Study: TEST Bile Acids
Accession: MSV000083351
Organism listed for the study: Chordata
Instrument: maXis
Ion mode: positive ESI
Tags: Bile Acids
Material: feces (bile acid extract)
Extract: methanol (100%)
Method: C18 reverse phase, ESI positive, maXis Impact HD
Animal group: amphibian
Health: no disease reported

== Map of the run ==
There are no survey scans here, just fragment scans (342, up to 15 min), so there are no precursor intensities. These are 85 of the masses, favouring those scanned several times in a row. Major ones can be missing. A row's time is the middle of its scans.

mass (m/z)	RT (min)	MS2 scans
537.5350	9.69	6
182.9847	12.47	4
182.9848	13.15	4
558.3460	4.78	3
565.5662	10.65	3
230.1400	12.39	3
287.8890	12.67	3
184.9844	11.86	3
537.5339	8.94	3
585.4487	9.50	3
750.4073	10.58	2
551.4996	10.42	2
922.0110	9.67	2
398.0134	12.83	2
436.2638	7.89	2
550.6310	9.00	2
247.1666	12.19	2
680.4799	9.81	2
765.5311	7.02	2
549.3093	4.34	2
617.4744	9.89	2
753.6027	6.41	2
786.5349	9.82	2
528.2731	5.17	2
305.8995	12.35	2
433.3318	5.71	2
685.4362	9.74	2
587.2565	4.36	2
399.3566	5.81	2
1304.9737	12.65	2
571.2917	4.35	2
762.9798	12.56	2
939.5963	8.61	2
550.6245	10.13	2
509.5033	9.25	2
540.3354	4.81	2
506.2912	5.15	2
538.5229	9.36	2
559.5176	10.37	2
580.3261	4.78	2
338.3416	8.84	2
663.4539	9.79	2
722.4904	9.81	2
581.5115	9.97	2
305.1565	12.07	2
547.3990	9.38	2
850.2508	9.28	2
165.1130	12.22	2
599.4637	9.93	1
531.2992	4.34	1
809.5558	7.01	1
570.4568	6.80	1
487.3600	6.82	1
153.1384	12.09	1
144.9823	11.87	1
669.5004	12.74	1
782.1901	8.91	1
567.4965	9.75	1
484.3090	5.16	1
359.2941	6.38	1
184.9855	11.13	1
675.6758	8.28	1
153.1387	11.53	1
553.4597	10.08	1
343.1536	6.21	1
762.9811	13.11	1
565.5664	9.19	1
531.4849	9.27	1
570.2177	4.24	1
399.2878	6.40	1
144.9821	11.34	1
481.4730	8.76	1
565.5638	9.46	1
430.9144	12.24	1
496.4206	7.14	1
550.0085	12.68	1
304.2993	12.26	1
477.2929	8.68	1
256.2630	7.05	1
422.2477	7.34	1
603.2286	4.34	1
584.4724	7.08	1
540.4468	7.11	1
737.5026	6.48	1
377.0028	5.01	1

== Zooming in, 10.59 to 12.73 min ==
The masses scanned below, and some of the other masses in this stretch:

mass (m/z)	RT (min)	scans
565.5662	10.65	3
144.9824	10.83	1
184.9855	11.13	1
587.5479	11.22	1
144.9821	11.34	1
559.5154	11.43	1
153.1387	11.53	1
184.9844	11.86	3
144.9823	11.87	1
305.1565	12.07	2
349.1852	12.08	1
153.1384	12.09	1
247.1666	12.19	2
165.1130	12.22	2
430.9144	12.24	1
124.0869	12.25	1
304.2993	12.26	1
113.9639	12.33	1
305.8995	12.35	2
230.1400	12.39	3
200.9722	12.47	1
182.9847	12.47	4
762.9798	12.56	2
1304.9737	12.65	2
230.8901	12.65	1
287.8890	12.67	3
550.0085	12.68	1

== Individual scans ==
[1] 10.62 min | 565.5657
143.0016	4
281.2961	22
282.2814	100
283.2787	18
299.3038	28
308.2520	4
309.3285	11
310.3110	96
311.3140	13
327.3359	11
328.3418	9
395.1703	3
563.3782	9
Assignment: Best ion formula, uncertain: C36H73N2O2+. The call may need more than this one scan.

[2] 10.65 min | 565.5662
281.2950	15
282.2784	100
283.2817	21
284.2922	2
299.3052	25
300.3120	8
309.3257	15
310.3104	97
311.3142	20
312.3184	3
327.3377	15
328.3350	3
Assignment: Likely N-[2-(hexadecanoylamino)ethyl]octadecanamide, CCCCCCCCCCCCCCCCCC(=O)NCCNC(=O)CCCCCCCCCCCCCCC or a close isomer (C36H72N2O2, [M+H]+). Class: Fatty Acyls.
Fragment ions: m/z 281.2950 C18H37N2+; m/z 282.2784 C18H36NO+; m/z 299.3052 C18H39N2O+; m/z 309.3257 C20H41N2+; m/z 310.3104 C20H40NO+; m/z 327.3377 C20H43N2O+

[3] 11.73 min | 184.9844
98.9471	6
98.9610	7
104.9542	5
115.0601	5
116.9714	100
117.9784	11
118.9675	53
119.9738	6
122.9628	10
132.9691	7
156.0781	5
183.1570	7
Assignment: Reads as inorganic or metal-containing ion.

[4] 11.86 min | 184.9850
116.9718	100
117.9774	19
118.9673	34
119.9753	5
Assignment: Reads as inorganic or metal-containing ion.

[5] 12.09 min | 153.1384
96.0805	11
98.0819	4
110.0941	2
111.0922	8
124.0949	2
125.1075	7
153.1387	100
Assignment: Ion formula C9H17N2+; adduct and structure open. Class: Azepanes.
Fragment ions: m/z 96.0805 C6H10N+ (C3H7N lost); m/z 111.0922 C6H11N2+ (C3H6 lost); m/z 125.1075 C7H13N2+ (C2H4 lost); m/z 153.1387 C9H17N2+ (precursor)

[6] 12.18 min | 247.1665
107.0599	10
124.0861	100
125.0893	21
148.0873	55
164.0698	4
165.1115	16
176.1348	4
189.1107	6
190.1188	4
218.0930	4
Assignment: Best ion formula, uncertain: C12H19N6+.
Fragment ions: m/z 107.0599 C6H7N2+ (C6H12N4 lost); m/z 124.0861 C6H10N3+ (C6H9N3 lost); m/z 148.0873 C8H10N3+ (C4H9N3 lost)

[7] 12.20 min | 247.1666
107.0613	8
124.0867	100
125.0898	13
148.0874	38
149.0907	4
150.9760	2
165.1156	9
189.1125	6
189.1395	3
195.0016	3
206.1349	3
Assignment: Ion formula C12H19N6+; adduct and structure open. Another ion of the same compound would help confirm this.
Fragment ions: m/z 107.0613 C6H7N2+ (C6H12N4 lost); m/z 124.0867 C6H10N3+ (C6H9N3 lost); m/z 148.0874 C8H10N3+ (C4H9N3 lost); m/z 189.1125 C10H13N4+ (C2H6N2 lost)

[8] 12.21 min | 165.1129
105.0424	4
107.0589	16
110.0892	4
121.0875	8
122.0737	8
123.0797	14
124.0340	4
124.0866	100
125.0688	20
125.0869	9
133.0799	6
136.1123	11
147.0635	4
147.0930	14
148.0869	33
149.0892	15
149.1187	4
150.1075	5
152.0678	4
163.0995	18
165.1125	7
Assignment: Ion formula C8H13N4+; adduct and structure open. A better scan would help confirm this.
Fragment ions: m/z 123.0797 C6H9N3+•; m/z 124.0866 C6H10N3+ (C2H3N lost); m/z 148.0869 C8H10N3+ (NH3 lost); m/z 165.1125 C8H13N4+ (precursor)

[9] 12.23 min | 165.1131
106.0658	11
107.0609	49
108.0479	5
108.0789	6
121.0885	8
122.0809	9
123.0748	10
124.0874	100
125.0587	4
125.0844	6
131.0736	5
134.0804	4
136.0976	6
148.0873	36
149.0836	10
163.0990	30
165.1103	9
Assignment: Ion formula C8H13N4+; adduct and structure open. A better scan would help confirm this.
Fragment ions: m/z 106.0658 C7H8N+ (CH5N3 lost); m/z 107.0609 C6H7N2+ (C2H6N2 lost); m/z 124.0874 C6H10N3+ (C2H3N lost); m/z 148.0873 C8H10N3+ (NH3 lost)

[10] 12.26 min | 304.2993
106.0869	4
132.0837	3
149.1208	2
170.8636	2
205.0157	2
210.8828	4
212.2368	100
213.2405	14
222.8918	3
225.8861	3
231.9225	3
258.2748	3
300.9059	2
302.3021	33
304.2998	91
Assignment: Ion formula C21H38N+; adduct and structure open. Class: Benzene and substituted derivatives.
Fragment ions: m/z 212.2368 C14H30N+ (C7H8 lost); m/z 304.2998 C21H38N+ (precursor)

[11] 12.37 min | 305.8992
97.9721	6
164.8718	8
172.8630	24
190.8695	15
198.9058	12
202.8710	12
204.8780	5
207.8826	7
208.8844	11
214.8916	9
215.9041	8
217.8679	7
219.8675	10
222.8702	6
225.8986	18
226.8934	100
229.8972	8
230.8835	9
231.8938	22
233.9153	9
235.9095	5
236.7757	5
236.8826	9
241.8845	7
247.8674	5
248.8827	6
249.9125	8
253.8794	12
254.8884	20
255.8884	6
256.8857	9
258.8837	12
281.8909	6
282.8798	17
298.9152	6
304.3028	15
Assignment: Reads as inorganic or metal-containing ion.

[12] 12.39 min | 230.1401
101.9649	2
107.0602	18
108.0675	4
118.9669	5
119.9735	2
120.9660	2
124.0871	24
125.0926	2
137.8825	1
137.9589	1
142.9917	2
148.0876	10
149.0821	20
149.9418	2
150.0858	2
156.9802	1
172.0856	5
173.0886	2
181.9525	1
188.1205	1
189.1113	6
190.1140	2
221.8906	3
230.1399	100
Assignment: Best ion formula, uncertain: C12H16N5+. A better scan would help confirm this.
Fragment ions: m/z 107.0602 C6H7N2+ (C6H9N3 lost); m/z 108.0675 C6H8N2+•; m/z 124.0871 C6H10N3+ (C6H6N2 lost); m/z 148.0876 C8H10N3+ (C4H6N2 lost); m/z 149.0821 C7H9N4+ (C5H7N lost); m/z 230.1399 C12H16N5+ (precursor)

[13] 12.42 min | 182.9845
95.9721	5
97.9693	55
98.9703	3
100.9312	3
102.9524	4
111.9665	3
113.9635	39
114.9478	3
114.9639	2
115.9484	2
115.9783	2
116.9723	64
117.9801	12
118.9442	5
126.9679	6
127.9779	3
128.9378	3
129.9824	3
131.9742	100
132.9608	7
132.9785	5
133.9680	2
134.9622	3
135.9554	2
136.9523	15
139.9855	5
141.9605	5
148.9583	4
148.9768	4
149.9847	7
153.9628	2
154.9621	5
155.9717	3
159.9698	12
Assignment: Reads as inorganic or metal-containing ion.

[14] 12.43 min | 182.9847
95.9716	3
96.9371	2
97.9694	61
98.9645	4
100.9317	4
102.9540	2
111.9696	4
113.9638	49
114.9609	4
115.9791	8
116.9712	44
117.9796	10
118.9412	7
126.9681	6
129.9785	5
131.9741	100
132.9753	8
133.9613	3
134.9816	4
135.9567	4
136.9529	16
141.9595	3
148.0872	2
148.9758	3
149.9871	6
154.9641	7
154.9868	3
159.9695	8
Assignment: Reads as inorganic or metal-containing ion.

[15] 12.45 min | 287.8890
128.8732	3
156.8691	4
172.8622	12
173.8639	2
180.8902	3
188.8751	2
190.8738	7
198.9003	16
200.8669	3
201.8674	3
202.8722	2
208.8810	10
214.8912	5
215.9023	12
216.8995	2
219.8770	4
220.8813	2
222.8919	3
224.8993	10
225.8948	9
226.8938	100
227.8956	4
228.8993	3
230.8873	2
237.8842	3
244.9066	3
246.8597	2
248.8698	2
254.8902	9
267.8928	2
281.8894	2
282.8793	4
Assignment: Reads as inorganic or metal-containing ion.

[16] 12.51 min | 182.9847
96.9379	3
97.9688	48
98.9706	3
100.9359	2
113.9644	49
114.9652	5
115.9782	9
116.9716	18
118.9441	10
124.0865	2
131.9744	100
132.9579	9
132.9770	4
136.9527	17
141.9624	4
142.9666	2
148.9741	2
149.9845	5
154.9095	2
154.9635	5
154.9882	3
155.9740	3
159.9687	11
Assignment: Reads as inorganic or metal-containing ion.

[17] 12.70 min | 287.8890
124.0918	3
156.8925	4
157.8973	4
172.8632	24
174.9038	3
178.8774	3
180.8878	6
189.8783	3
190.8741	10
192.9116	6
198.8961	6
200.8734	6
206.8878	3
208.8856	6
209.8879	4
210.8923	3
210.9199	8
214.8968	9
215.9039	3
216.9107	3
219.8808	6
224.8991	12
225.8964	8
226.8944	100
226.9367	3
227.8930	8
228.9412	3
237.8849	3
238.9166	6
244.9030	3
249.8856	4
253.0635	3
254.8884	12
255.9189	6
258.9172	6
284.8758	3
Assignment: Reads as inorganic or metal-containing ion.

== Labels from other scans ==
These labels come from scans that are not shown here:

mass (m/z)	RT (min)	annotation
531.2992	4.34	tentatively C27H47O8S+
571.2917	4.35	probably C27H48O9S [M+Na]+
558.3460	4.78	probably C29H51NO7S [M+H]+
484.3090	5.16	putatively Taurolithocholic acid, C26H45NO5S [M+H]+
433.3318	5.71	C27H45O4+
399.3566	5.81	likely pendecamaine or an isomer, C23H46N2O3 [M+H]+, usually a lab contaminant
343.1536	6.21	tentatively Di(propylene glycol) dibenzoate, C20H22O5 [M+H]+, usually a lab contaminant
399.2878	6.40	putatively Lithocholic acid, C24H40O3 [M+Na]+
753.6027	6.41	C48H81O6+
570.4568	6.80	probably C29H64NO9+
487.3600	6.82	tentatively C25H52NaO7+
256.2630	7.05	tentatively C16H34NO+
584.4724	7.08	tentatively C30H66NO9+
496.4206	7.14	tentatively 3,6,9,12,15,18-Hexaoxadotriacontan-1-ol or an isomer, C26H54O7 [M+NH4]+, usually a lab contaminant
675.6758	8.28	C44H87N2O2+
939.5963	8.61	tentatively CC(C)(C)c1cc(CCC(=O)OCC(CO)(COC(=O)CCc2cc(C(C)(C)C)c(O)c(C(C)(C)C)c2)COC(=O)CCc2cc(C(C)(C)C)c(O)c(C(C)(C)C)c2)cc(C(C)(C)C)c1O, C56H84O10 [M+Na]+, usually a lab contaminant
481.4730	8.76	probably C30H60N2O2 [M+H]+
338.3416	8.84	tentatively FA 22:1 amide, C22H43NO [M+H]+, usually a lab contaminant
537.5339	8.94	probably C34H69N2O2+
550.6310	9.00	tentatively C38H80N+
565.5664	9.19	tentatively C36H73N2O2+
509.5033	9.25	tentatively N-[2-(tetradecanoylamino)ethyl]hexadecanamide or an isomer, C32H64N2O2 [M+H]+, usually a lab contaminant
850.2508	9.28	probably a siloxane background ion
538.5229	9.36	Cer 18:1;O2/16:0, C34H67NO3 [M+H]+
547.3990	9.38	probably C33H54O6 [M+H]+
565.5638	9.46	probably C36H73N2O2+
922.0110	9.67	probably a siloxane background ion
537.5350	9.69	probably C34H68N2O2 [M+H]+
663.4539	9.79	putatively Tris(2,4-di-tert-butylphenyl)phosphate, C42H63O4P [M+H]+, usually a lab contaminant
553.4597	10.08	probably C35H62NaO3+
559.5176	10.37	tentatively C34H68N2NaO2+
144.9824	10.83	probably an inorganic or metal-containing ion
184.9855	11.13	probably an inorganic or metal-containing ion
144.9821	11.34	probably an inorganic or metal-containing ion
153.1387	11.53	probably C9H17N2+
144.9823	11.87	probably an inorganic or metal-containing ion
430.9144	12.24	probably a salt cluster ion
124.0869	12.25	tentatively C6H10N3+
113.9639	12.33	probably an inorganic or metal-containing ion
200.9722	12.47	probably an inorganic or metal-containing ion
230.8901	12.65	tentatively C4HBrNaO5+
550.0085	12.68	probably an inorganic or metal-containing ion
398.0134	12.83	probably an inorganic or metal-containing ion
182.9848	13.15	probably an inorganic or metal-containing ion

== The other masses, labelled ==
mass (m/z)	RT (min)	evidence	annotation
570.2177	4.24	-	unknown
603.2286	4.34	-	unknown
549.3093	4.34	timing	probably [M+H]+ of the molecule that gives 571.2917 (C27H48O9S)
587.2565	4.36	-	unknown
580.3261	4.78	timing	probably [M+Na]+ of the molecule that gives 558.3460 (C29H51NO7S)
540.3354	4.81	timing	probably [M+H-H2O]+ of the molecule that gives 558.3460 (C29H51NO7S)
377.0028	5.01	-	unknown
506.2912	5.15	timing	probably [M+Na]+ of the molecule that gives 484.3090 (putatively Taurolithocholic acid)
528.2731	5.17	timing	probably [M+2Na-H]+ of the molecule that gives 484.3090 (putatively Taurolithocholic acid)
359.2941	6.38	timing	probably [M+H-H2O]+ of the molecule that gives 399.2878 (putatively Lithocholic acid)
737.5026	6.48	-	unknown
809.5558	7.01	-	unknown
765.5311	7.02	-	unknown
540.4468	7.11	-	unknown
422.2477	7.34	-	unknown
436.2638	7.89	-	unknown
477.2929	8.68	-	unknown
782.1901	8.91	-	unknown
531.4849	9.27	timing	probably [M+Na]+ of the molecule that gives 509.5033 (C32H64N2O2), usually a lab contaminant
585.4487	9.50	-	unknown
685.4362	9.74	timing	probably [M+Na]+ of the molecule that gives 663.4539 (putatively Tris(2,4-di-tert-butylphenyl)phosphate), usually a lab contaminant
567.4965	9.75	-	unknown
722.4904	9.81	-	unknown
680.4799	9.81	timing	probably [M+NH4]+ of the molecule that gives 663.4539 (putatively Tris(2,4-di-tert-butylphenyl)phosphate), usually a lab contaminant
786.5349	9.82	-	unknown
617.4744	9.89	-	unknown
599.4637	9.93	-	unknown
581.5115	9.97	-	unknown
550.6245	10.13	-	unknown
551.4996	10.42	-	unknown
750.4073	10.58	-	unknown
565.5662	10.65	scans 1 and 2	likely N-[2-(hexadecanoylamino)ethyl]octadecanamide or an isomer, C36H72N2O2 [M+H]+, usually a lab contaminant
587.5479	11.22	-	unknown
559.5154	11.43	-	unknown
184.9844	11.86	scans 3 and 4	probably an inorganic or metal-containing ion
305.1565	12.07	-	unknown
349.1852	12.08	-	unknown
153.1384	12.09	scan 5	C9H17N2+
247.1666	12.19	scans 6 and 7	tentatively C12H19N6+
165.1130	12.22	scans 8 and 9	probably C8H13N4+
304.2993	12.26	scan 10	C21H38N+
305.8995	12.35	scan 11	probably an inorganic or metal-containing ion
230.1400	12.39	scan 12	tentatively C12H16N5+
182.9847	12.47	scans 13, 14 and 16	probably an inorganic or metal-containing ion
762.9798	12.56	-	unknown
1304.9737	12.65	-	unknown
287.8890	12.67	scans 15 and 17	probably an inorganic or metal-containing ion
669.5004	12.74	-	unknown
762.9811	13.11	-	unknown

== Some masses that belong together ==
- At 4.35 min, 2 masses probably come from one molecule, C27H48O9S: 571.2917 [M+Na]+ and 549.3093 [M+H]+.
- At 4.78 min, 3 masses probably come from one molecule, C29H51NO7S: 558.3460 [M+H]+, 580.3261 [M+Na]+ and 540.3354 [M+H-H2O]+.
- At 5.16 min, 3 masses probably come from one molecule, putatively Taurolithocholic acid (C26H45NO5S): 484.3090 [M+H]+, 506.2912 [M+Na]+ and 528.2731 [M+2Na-H]+.
- At 6.40 min, 2 masses probably come from one molecule, putatively Lithocholic acid (C24H40O3): 399.2878 [M+Na]+ and 359.2941 [M+H-H2O]+.
- At 9.25 min, 2 masses probably come from one molecule, tentatively N-[2-(tetradecanoylamino)ethyl]hexadecanamide or an isomer (C32H64N2O2), usually a lab contaminant: 509.5033 [M+H]+ and 531.4849 [M+Na]+.
- At 9.79 min, 3 masses probably come from one molecule, putatively Tris(2,4-di-tert-butylphenyl)phosphate (C42H63O4P), usually a lab contaminant: 663.4539 [M+H]+, 685.4362 [M+Na]+ and 680.4799 [M+NH4]+.